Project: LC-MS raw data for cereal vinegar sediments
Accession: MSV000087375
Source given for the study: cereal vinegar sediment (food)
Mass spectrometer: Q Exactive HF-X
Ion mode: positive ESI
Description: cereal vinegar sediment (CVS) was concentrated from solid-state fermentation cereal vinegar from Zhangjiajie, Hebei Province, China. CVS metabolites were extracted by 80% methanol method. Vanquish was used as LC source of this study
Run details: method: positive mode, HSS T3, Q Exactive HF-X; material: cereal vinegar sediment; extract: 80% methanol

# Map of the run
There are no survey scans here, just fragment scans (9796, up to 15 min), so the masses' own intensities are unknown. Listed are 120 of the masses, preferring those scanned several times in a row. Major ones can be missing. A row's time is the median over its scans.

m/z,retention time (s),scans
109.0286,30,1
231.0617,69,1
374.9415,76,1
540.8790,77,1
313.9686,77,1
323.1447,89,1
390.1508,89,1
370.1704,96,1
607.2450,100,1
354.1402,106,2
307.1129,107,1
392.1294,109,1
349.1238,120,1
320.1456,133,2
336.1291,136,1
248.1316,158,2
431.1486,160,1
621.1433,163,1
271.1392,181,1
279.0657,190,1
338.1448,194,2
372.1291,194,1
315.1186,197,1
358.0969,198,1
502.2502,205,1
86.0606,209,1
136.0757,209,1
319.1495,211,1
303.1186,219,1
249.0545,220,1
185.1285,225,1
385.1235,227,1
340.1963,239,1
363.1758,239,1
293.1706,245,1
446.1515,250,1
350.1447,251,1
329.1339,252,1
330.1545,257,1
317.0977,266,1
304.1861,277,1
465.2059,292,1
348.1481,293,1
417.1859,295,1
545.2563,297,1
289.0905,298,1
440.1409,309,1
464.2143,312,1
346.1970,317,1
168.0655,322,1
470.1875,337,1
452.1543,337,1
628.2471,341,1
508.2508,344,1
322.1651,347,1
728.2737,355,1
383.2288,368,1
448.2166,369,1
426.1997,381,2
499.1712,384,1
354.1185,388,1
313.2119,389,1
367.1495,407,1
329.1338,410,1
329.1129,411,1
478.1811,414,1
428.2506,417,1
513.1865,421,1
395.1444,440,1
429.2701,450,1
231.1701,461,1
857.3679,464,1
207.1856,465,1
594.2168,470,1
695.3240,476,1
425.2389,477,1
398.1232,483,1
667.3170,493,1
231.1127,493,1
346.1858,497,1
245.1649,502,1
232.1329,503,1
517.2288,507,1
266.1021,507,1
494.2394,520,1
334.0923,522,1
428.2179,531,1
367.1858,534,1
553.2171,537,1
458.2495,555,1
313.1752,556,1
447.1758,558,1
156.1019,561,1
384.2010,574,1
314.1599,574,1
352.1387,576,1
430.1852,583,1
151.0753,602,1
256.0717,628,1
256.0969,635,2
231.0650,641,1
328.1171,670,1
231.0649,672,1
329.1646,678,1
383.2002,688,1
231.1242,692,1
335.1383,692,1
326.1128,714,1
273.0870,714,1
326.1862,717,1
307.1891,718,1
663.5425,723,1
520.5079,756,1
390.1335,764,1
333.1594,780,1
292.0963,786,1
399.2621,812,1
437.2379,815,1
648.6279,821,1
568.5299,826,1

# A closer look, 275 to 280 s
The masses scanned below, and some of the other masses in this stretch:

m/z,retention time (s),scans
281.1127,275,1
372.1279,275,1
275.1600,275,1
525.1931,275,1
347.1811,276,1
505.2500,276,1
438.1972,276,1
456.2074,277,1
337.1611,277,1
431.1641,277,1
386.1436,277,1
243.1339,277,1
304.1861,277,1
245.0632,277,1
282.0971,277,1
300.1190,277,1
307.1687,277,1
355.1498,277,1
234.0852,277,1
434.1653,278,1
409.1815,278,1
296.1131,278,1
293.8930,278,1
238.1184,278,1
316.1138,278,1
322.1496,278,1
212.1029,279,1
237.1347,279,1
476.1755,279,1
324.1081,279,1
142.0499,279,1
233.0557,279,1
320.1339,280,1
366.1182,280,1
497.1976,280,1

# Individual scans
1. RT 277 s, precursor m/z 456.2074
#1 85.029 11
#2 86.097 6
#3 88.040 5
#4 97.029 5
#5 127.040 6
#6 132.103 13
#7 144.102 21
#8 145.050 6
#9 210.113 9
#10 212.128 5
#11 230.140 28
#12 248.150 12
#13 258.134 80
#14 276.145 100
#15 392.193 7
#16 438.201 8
Composition C18H34NO12+; not identified further. (p = 1.00).
Peaks:
m/z 392.193 C17H30NO9+ (CH2O2 + H2O lost)
m/z 276.145 C12H22NO6+
m/z 258.134 C12H20NO5+
m/z 248.150 C11H22NO5+
m/z 230.140 C11H20NO4+
m/z 210.113 C11H16NO3+
m/z 145.050 C6H9O4+
m/z 144.102 C7H14NO2+
m/z 132.103 C6H14NO2+
m/z 127.040 C6H7O3+
m/z 97.029 C5H5O2+
m/z 88.040 C3H6NO2+
m/z 86.097 C5H12N+
m/z 85.029 C4H5O2+

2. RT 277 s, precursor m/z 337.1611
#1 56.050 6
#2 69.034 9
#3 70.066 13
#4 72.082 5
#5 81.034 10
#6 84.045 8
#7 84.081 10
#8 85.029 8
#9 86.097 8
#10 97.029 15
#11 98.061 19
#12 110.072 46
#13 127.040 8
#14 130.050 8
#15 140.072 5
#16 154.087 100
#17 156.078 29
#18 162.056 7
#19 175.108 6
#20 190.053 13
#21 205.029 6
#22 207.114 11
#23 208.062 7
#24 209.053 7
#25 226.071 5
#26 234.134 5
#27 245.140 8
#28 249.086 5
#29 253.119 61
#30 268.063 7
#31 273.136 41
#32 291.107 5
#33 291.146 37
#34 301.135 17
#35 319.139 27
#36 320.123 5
Likely formula C13H24N2O8 ([M+H]+, ion C13H25N2O8+). (p = 0.85).
Peaks:
m/z 253.119 C12H17N2O4+
m/z 245.140 C12H21O5+ (CH4N2O3 lost)
m/z 234.134 C10H20NO5+
m/z 226.071 C10H12NO5+
m/z 208.062 C10H10NO4+
m/z 207.114 C11H15N2O2+
m/z 175.108 C7H15N2O3+
m/z 162.056 C9H8NO2+
m/z 154.087 C8H12NO2+
m/z 140.072 C7H10NO2+
m/z 130.050 C5H8NO3+
m/z 127.040 C6H7O3+
m/z 98.061 C5H8NO+
m/z 97.029 C5H5O2+
m/z 86.097 C5H12N+
m/z 85.029 C4H5O2+
m/z 84.081 C5H10N+
m/z 84.045 C4H6NO+
m/z 81.034 C5H5O+
m/z 72.082 C4H10N+
m/z 70.066 C4H8N+
m/z 69.034 C4H5O+
m/z 56.050 C3H6N+

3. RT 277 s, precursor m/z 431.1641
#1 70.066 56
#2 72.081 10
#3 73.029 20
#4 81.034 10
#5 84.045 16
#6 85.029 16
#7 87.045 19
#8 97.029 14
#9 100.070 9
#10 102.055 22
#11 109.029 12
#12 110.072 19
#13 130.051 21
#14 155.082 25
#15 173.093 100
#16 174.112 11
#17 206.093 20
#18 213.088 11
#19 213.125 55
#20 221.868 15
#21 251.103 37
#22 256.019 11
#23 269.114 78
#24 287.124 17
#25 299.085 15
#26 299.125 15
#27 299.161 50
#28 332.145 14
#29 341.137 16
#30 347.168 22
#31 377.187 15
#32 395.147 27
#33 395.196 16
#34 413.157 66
Mass differences fit C6H10O5 to 269.114. By mass alone: 173.093 C7H13N2O3+, 155.082 C7H11N2O2+, 130.051 C5H8NO3+, 110.072 C5H8N3+, 109.029 C6H5O2+, 102.055 C4H8NO2+, 97.029 C5H5O2+, 87.045 C4H7O2+, 85.029 C4H5O2+, 84.045 C4H6NO+, 81.034 C5H5O+, 73.029 C3H5O2+, 72.081 C4H10N+, 70.066 C4H8N+.

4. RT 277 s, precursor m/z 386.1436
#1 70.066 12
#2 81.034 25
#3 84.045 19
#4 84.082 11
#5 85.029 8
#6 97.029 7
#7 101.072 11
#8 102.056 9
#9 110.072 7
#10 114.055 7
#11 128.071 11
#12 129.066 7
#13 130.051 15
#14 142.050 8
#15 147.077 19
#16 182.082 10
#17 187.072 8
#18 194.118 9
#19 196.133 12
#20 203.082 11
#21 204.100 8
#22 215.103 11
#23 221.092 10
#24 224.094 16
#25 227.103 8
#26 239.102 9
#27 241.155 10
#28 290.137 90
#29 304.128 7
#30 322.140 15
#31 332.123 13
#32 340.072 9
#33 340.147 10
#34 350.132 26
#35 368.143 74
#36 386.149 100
By mass alone: 147.077 C5H11N2O3+, 142.050 C6H8NO3+, 130.051 C5H8NO3+, 129.066 C5H9N2O2+, 128.071 C6H10NO2+, 114.055 C5H8NO2+, 110.072 C5H8N3+, 102.056 C4H8NO2+, 101.072 C4H9N2O+, 97.029 C5H5O2+, 85.029 C4H5O2+, 84.082 C5H10N+, 84.045 C4H6NO+, 81.034 C5H5O+, 70.066 C4H8N+.

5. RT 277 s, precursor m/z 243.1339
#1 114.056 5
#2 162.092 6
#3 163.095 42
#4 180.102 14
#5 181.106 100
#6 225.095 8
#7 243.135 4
Best ion formula, uncertain: C11H19N2O4+. This ion alone may not settle the call. Some main peaks are unassigned, so the spectrum may be mixed.

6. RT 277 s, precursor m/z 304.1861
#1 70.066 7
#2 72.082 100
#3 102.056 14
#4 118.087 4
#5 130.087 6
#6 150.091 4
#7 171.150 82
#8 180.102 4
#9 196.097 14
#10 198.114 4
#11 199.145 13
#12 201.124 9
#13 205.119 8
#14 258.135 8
Likely formula C13H25N3O5 ([M+H]+, ion C13H26N3O5+). (p = 0.78).
Peaks:
m/z 258.135 C12H20NO5+ (CH6N2 lost)
m/z 205.119 C8H17N2O4+ (C5H9NO lost)
m/z 201.124 C9H17N2O3+
m/z 199.145 C10H19N2O2+
m/z 198.114 C10H16NO3+
m/z 196.097 C10H14NO3+
m/z 180.102 C10H14NO2+
m/z 171.150 C9H19N2O+
m/z 150.091 C9H12NO+
m/z 130.087 C6H12NO2+
m/z 118.087 C5H12NO2+
m/z 102.056 C4H8NO2+
m/z 72.082 C4H10N+
m/z 70.066 C4H8N+

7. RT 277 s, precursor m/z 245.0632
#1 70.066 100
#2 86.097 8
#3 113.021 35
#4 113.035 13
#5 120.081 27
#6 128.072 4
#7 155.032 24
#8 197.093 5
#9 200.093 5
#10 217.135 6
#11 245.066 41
Mass differences fit C5H8O4 to 113.021. By mass alone: 113.035 C4H5N2O2+.

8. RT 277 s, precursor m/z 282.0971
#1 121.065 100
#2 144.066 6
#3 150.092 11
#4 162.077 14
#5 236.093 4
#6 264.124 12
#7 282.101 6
Composition C13H16NO6+; not identified further. (p = 0.98).
Peaks:
m/z 282.101 C13H16NO6+ (precursor)
m/z 236.093 C12H14NO4+ (CH2O2 lost)
m/z 162.077 C6H12NO4+
m/z 150.092 C9H12NO+
m/z 144.066 C6H10NO3+
m/z 121.065 C8H9O+

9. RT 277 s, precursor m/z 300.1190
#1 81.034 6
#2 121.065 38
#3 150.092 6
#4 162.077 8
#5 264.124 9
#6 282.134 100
By mass alone: 81.034 C5H5O+.

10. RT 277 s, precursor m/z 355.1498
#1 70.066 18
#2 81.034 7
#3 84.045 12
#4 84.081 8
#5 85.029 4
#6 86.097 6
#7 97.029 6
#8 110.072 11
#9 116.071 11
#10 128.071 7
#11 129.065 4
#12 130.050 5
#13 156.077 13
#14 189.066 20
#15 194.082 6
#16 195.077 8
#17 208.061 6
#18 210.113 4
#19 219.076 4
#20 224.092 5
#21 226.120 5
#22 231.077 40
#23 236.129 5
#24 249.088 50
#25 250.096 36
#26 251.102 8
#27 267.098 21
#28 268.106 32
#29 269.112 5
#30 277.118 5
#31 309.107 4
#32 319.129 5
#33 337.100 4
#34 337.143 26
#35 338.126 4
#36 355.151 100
Composition C16H23N2O7+; not identified further. This ion alone may not settle the call. (p = 0.92).
Peaks:
m/z 355.151 C16H23N2O7+ (precursor)
m/z 338.126 C16H20NO7+ (NH3 lost)
m/z 319.129 C16H19N2O5+ (2 H2O lost)
m/z 268.106 C12H16N2O5+•
m/z 267.098 C12H15N2O5+ (C4H8O2 lost)
m/z 250.096 C12H14N2O4+•
m/z 249.088 C12H13N2O4+
m/z 236.129 C13H18NO3+
m/z 226.120 C12H18O4+•
m/z 224.092 C11H14NO4+
m/z 210.113 C11H16NO3+
m/z 208.061 C10H10NO4+
m/z 195.077 C9H11N2O3+
m/z 194.082 C10H12NO3+
m/z 189.066 C10H9N2O2+
m/z 130.050 C5H8NO3+
m/z 128.071 C6H10NO2+
m/z 116.071 C5H10NO2+
m/z 97.029 C5H5O2+
m/z 86.097 C5H12N+
m/z 85.029 C4H5O2+
m/z 84.081 C5H10N+
m/z 84.045 C4H6NO+
m/z 81.034 C5H5O+
m/z 70.066 C4H8N+

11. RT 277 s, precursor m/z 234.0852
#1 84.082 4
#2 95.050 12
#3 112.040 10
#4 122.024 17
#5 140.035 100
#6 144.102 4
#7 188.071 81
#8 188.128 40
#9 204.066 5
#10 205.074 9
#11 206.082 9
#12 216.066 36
Composition C9H13N3NaO3+; not identified further. This ion alone may not settle the call. Some main peaks are unassigned, so the spectrum may be mixed.

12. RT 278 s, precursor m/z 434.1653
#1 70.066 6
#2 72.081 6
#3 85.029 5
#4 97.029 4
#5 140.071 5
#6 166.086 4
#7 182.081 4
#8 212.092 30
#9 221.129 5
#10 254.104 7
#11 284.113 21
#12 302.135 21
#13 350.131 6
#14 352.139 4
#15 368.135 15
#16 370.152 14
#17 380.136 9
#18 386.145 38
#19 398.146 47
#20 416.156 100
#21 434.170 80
Mass differences fit H2O to 416.156, 2 H2O to 398.146, CH2O2 + H2O to 370.152. By mass alone: 72.081 C4H10N+, 70.066 C4H8N+.

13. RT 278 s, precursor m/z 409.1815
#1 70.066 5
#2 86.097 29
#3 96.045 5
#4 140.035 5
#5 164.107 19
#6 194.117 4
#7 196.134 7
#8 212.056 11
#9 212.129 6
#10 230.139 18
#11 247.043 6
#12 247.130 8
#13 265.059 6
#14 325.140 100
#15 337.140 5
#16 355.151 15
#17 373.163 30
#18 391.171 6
Likely formula C16H28N2O10 ([M+H]+, ion C16H29N2O10+). (p = 0.96).
Candidates for C16H28N2O10 [M+H]+, with the chance of each:
N-(1-deoxyfructos-1-yl)-isoleucyl-aspartate, CCC(C)C(NCC1(O)OCC(O)C(O)C1O)C(=O)NC(CC(=O)O)C(=O)O (0.24)
CC(C)CC(NCC(=O)C(O)C(O)C(O)CO)C(=O)NC(CC(=O)O)C(=O)O (in silico) (0.04)
other (0.72)
Peaks:
m/z 373.163 C16H25N2O8+ (2 H2O lost)
m/z 355.151 C16H23N2O7+ (3 H2O lost)
m/z 337.140 C16H21N2O6+
m/z 325.140 C15H21N2O6+
m/z 247.130 C10H19N2O5+
m/z 247.043 C4H11N2O10+
m/z 230.139 C11H20NO4+
m/z 212.129 C11H18NO3+
m/z 212.056 C9H10NO5+
m/z 196.134 C11H18NO2+
m/z 194.117 C11H16NO2+
m/z 164.107 C10H14NO+
m/z 140.035 C6H6NO3+
m/z 96.045 C5H6NO+
m/z 86.097 C5H12N+
m/z 70.066 C4H8N+

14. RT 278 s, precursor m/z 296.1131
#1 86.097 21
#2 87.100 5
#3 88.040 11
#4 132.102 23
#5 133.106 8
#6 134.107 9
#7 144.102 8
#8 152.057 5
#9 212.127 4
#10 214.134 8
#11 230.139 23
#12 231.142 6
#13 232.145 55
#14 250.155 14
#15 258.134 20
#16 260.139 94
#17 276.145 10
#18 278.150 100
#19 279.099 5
By mass alone: 144.102 C7H14NO2+, 132.102 C6H14NO2+, 88.040 C3H6NO2+, 86.097 C5H12N+.

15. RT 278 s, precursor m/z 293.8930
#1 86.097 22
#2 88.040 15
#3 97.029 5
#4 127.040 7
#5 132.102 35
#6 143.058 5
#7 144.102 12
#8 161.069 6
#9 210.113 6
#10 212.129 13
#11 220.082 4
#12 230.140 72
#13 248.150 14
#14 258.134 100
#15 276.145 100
By mass alone: 88.040 C3H6NO2+, 86.097 C5H12N+.

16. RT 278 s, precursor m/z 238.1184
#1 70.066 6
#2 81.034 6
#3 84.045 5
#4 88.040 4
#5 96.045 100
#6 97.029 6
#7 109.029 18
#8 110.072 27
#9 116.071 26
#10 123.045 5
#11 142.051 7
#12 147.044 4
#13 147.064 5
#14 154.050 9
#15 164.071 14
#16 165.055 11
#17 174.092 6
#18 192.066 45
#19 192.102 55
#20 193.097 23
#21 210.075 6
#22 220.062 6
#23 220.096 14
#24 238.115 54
Mass differences fit CH3NO to 193.097. By mass alone: 154.050 C7H8NO3+, 142.051 C6H8NO3+, 123.045 C7H7O2+, 116.071 C5H10NO2+, 110.072 C5H8N3+, 109.029 C6H5O2+, 97.029 C5H5O2+, 96.045 C5H6NO+, 81.034 C5H5O+, 70.066 C4H8N+.

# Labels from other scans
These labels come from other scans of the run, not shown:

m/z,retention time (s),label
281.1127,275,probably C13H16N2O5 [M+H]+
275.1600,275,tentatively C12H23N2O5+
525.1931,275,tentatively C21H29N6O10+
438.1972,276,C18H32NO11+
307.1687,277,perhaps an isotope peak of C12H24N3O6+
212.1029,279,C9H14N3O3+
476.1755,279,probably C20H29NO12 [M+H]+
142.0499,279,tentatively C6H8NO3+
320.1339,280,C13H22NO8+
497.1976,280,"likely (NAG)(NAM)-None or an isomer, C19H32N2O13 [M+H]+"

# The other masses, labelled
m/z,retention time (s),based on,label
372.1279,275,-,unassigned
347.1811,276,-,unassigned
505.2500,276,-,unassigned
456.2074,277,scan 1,C18H34NO12+
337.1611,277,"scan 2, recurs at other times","probably C13H24N2O8 [M+H]+ (perhaps background, or a peak's tail)"
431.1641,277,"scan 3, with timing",probably [M+Na]+ of the molecule that gives 409.1815 (C16H28N2O10)
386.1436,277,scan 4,unassigned
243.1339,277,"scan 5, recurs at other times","tentatively C11H19N2O4+ (the spectrum may be mixed) (perhaps background, or a peak's tail)"
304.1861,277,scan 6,probably C13H25N3O5 [M+H]+
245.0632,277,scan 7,unassigned
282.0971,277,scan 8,C13H16NO6+
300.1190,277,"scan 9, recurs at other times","unassigned (perhaps background, or a peak's tail)"
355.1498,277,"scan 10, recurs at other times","probably C16H23N2O7+ (perhaps background, or a peak's tail)"
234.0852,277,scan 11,probably C9H13N3NaO3+ (the spectrum may be mixed)
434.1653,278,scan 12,unassigned
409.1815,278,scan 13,probably C16H28N2O10 [M+H]+
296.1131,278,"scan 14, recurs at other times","unassigned (perhaps background, or a peak's tail)"
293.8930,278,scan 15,unassigned
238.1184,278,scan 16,unassigned
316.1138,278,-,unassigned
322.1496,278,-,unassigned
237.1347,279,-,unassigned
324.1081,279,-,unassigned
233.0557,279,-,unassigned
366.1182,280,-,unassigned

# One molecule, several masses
- At 278 s, 2 masses probably come from one molecule, C16H28N2O10: 409.1815 [M+H]+ and 431.1641 [M+Na]+.